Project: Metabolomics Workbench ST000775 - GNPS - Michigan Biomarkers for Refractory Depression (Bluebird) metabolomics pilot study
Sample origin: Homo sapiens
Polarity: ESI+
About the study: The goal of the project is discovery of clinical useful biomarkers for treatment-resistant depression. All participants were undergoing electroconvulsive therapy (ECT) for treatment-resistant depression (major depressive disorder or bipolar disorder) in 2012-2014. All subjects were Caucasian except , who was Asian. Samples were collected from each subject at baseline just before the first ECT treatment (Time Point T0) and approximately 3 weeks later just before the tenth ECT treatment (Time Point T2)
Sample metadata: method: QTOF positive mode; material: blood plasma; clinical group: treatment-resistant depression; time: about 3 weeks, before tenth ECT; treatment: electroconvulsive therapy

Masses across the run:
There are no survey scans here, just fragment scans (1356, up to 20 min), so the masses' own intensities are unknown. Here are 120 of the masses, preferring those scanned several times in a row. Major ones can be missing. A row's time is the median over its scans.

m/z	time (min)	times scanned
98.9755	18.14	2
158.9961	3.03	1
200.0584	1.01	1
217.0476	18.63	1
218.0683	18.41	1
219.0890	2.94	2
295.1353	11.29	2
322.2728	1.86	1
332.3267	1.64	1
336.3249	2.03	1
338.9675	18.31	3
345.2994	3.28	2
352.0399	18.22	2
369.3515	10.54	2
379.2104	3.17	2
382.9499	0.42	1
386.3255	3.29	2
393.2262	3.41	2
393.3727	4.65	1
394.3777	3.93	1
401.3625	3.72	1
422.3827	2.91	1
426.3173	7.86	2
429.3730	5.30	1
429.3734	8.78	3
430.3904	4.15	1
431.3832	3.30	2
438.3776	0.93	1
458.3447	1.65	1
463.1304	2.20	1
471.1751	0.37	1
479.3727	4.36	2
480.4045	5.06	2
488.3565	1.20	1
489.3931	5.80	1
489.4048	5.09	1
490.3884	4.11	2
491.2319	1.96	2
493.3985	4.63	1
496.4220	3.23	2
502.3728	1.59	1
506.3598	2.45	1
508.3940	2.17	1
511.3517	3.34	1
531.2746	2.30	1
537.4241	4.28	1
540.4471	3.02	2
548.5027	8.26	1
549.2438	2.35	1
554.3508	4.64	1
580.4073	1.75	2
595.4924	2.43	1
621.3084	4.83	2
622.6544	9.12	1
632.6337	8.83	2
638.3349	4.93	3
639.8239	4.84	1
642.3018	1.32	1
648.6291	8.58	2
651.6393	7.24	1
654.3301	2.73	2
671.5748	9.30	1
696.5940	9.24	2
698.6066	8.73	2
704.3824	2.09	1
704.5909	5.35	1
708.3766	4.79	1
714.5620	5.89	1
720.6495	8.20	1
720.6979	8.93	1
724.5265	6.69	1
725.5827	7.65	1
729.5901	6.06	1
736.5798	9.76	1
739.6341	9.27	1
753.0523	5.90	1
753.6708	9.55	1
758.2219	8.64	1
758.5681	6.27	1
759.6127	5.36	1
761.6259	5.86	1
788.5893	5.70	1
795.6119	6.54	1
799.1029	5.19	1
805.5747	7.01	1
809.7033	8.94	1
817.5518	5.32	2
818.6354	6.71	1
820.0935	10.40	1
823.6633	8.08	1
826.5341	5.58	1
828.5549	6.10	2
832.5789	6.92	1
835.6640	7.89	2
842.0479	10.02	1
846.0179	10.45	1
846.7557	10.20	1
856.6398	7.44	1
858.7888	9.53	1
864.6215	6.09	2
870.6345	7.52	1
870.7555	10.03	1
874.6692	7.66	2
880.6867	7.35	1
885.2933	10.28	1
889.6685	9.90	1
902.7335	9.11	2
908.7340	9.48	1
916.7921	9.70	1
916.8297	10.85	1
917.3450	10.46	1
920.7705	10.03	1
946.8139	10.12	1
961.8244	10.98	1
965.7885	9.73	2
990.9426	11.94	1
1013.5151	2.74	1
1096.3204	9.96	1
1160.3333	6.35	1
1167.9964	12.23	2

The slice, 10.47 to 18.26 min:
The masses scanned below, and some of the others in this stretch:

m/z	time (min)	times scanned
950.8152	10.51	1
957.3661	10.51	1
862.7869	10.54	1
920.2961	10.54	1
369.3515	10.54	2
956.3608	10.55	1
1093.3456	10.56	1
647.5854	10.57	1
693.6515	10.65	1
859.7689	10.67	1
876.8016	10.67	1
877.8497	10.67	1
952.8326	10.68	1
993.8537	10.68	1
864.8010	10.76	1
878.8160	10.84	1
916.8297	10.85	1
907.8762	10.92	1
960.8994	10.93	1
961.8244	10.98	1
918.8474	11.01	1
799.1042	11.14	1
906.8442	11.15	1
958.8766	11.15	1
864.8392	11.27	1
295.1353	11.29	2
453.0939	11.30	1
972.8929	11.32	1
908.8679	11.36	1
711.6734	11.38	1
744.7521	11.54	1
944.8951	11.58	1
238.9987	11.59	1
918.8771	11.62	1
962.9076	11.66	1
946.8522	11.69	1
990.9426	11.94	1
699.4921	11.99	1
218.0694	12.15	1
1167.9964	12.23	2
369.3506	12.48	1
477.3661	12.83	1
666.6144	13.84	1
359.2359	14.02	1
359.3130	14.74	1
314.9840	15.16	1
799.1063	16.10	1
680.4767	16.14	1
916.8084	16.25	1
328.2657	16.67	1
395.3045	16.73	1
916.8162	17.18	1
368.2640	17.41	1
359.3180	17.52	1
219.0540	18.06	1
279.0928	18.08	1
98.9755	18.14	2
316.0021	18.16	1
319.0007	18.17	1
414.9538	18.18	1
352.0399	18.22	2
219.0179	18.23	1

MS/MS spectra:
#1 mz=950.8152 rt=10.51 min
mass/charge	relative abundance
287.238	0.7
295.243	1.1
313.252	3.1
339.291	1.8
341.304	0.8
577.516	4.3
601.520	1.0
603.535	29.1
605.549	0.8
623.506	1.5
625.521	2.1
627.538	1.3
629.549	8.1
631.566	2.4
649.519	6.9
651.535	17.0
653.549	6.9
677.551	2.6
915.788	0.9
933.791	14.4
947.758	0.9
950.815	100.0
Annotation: [M+NH4]+ of TG 58:7, C61H104O6 (rule-based lipid annotation). Only the total of carbons and double bonds is known.

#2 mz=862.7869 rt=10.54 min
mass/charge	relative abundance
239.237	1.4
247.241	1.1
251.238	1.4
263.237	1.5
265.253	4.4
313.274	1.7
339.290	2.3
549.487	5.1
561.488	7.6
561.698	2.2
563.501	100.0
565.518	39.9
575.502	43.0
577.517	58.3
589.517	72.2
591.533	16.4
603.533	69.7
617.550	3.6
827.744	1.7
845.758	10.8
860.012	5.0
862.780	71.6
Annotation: Assigned product ions: 603.533 C39H71O4+, 589.517 C38H69O4+, 577.517 C37H69O4+, 563.501 C36H67O4+. [M+NH4]+ of TG 51:2, C54H100O6 (rule-based lipid annotation).

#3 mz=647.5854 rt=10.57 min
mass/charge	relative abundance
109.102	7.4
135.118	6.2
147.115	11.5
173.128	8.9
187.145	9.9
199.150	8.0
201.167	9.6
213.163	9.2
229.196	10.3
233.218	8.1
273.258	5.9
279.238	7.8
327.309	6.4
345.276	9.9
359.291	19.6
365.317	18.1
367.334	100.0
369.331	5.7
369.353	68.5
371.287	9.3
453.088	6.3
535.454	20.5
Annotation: Small ions: 135.118 C10H15+, 109.102 C8H13+. No confident formula. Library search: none.

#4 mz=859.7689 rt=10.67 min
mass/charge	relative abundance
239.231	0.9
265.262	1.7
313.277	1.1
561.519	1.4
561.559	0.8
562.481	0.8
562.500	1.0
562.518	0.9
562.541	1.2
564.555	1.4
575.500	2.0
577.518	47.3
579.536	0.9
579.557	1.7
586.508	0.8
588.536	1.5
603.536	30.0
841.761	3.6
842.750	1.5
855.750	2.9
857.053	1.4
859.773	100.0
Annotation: Assigned ions: 603.536 C39H71O4+, 577.518 C37H69O4+. Ion formula probably C55H103O6+.

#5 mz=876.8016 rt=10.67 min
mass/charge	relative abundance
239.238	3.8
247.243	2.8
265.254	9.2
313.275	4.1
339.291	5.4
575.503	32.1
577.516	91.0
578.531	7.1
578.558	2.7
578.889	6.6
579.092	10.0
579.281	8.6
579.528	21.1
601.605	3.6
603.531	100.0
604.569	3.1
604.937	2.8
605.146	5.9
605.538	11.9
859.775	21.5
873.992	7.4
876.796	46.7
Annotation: [M+NH4]+ of TG 52:2, C55H102O6 (rule-based lipid annotation).

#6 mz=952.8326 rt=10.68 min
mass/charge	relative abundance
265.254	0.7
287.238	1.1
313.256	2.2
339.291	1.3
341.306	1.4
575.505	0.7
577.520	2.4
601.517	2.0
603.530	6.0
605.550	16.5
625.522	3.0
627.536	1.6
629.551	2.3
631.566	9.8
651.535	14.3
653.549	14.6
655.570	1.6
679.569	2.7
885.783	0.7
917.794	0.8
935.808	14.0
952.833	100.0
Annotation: Level 3: TG 58:6 | C61H106O6 | [M+NH4]+. Sum composition; the individual chains are not resolved.

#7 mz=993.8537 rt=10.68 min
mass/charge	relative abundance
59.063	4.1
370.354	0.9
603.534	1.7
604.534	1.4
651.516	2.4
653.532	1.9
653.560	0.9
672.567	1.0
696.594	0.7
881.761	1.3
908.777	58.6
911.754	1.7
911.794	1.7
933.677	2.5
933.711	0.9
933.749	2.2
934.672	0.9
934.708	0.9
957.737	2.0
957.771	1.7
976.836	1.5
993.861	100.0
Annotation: Composition C63H113N2O6+; not identified further. This ion alone may not settle the call. (p = 0.91)

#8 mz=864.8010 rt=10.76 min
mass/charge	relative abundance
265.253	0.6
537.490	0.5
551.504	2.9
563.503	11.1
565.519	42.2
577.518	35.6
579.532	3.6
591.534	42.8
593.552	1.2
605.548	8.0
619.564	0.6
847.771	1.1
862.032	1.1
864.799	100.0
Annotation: Level 3: TG 51:1 | C54H102O6 | [M+NH4]+. Only the total of carbons and double bonds is known.

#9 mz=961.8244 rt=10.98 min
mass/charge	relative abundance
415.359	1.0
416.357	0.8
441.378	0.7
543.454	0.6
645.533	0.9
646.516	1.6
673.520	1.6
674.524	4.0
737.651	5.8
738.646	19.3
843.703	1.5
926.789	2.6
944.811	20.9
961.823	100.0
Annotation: Composition C61H110NaO6+; not identified further. This ion alone may not settle the call. (p = 0.91)

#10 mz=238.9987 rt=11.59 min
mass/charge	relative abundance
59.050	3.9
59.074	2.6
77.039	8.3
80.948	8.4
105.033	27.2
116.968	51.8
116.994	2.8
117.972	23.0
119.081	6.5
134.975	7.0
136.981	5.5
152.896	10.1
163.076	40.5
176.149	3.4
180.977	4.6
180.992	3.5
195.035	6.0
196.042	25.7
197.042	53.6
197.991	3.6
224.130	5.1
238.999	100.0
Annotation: Small ions: 59.050 C3H7O+. No confident formula. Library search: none.

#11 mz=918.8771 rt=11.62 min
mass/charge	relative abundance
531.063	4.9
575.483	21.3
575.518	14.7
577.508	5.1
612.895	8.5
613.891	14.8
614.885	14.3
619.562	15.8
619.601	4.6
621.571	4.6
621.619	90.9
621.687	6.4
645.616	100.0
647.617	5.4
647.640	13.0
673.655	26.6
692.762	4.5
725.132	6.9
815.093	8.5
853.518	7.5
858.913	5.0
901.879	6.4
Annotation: Ion formula probably C59H116NO5+.

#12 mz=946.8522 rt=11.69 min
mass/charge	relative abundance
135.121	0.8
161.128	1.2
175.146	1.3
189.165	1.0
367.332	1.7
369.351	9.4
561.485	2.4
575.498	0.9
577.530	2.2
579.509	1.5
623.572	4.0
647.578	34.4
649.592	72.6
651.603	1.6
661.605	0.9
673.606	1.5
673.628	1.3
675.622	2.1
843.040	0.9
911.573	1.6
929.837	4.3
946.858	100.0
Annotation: Fragment formulas: 649.592 C45H77O2+, 647.578 C45H75O2+, 369.351 C27H45+. Ion formula probably C63H112NO4+. (p = 0.64).
Structure candidates for C63H108O4 [M+NH4]+, most likely first:
  CCCCCC=CCC=CCCCCCCCC(=O)OC(CC=CCCCCCCCC(=O)OC1CCC2(C)C(=CCC3C2CCC2(C)C(C(C)CCCC(C)C)CCC32)C1)CCCCCC (in silico) (0.20)
  something else (0.80)

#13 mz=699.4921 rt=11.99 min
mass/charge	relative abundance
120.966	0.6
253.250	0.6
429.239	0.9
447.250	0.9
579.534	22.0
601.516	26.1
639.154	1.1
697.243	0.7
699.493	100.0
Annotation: Precursor loses H3PO4 to 601.516. Tentatively the lipid PA 34:0 (C37H73O8P, [M+Na]+). The call may need more than this one scan. (p = 0.55)

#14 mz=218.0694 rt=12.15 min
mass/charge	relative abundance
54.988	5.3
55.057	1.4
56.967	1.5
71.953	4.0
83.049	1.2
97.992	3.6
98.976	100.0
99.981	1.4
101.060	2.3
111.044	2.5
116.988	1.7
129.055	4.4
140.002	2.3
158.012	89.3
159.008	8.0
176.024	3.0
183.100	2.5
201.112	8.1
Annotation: Probably not a sample metabolite as such: calcium adduct ion, CaC7H16NO4+. (p = 0.62)

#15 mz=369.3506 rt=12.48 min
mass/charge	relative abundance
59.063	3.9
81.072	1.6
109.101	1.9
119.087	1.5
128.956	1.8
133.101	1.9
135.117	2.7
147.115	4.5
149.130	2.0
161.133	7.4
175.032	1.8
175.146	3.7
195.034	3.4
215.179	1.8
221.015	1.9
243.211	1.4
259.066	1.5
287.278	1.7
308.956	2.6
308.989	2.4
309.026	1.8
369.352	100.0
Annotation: Composition C27H45+; not identified further.

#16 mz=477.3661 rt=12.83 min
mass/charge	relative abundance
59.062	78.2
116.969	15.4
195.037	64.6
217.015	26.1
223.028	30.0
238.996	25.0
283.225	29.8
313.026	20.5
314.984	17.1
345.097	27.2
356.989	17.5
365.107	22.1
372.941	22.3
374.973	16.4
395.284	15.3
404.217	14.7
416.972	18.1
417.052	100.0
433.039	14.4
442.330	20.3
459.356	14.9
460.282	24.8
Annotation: Precursor loses H2O to 459.356, H2O + NH3 to 442.330. No confident formula. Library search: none.

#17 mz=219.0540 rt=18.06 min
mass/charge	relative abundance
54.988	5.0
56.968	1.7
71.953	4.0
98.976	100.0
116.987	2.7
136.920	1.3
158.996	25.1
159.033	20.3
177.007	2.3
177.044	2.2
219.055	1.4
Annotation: Likely metal adduct ion. (p = 0.60)

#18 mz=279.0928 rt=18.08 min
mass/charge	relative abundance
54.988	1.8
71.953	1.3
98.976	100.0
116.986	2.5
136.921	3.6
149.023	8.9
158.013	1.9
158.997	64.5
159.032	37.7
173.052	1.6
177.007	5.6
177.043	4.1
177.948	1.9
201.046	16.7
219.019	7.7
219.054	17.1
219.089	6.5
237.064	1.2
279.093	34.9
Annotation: Precursor loses C6H6 to 201.046. Composition C18H16OP+; not identified further. Much of the strong signal is not assigned to this ion.

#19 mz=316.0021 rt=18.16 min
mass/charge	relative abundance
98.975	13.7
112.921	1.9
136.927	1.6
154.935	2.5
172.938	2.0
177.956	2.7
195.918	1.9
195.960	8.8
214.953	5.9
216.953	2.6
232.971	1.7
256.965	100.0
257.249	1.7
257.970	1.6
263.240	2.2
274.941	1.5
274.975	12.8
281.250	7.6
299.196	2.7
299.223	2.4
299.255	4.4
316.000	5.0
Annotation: Likely inorganic or metal-containing ion. (p = 0.80)

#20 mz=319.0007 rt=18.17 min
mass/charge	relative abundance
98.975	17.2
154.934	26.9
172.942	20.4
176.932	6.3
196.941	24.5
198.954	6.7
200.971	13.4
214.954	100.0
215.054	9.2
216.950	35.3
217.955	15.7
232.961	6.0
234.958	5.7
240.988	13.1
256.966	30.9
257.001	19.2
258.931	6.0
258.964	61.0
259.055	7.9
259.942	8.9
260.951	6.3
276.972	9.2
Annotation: Likely inorganic or metal-containing ion. (p = 0.80)

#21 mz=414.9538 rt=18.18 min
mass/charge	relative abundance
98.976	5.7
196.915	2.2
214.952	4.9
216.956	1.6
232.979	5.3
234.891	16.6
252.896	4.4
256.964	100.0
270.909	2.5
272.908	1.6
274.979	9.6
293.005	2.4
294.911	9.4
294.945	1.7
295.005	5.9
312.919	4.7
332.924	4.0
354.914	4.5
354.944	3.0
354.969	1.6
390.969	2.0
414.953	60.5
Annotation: Likely inorganic or metal-containing ion. (p = 0.80)

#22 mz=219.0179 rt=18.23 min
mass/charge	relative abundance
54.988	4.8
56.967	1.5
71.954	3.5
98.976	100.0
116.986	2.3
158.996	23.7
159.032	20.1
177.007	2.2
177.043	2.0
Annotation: Likely metal adduct ion. (p = 0.66)

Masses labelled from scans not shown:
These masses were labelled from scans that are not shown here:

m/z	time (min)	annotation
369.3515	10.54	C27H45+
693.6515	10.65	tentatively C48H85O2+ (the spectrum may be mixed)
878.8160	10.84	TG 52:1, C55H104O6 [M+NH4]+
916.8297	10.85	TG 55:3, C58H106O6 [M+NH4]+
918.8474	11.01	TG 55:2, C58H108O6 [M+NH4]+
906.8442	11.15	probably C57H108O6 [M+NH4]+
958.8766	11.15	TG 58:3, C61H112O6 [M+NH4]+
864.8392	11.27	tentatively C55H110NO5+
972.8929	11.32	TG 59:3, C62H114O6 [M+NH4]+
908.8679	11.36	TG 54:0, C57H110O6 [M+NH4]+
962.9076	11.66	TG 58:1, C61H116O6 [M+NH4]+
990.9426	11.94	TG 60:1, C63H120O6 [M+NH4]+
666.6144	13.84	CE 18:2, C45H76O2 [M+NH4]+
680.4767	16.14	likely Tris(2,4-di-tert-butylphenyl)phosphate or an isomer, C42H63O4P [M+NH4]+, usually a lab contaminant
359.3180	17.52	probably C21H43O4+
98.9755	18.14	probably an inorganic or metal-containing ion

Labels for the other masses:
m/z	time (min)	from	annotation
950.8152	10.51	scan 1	TG 58:7, C61H104O6 [M+NH4]+
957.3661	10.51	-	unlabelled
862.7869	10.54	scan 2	TG 51:2, C54H100O6 [M+NH4]+
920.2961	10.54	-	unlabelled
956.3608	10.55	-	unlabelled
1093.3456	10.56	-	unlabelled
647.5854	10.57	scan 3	unlabelled
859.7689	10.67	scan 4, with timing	probably [M+H]+ of the molecule that gives 876.8016 (TG 52:2)
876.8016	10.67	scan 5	TG 52:2, C55H102O6 [M+NH4]+
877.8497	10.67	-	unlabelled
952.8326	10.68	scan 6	TG 58:6, C61H106O6 [M+NH4]+
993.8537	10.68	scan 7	probably C63H113N2O6+
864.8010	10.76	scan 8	TG 51:1, C54H102O6 [M+NH4]+
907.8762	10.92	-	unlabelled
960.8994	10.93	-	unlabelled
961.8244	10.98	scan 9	probably C61H110NaO6+
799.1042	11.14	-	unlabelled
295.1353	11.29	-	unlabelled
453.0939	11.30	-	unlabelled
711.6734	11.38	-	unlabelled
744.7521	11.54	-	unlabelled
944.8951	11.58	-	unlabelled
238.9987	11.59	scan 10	unlabelled
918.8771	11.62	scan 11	tentatively C59H116NO5+
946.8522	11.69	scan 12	tentatively C63H112NO4+
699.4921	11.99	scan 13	tentatively PA 34:0, C37H73O8P [M+Na]+
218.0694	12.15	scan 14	probably a calcium adduct ion
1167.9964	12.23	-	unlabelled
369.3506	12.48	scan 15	probably C27H45+
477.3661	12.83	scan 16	unlabelled
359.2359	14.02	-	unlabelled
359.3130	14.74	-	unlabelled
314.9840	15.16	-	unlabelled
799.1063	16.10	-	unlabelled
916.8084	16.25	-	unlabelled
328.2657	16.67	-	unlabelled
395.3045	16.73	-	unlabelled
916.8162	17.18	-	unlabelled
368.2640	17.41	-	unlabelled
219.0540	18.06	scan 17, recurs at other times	probably a metal adduct ion (perhaps background, or a peak's tail)
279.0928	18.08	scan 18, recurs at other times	probably C18H16OP+ (the spectrum may be mixed) (perhaps background, or a peak's tail)
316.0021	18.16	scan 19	probably an inorganic or metal-containing ion
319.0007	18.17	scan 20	probably an inorganic or metal-containing ion
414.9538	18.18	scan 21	probably an inorganic or metal-containing ion
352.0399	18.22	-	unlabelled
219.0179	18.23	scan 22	probably a metal adduct ion

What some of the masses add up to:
- At 10.67 min, 2 masses probably come from one molecule, TG 52:2 (C55H102O6): 876.8016 [M+NH4]+ and 859.7689 [M+H]+.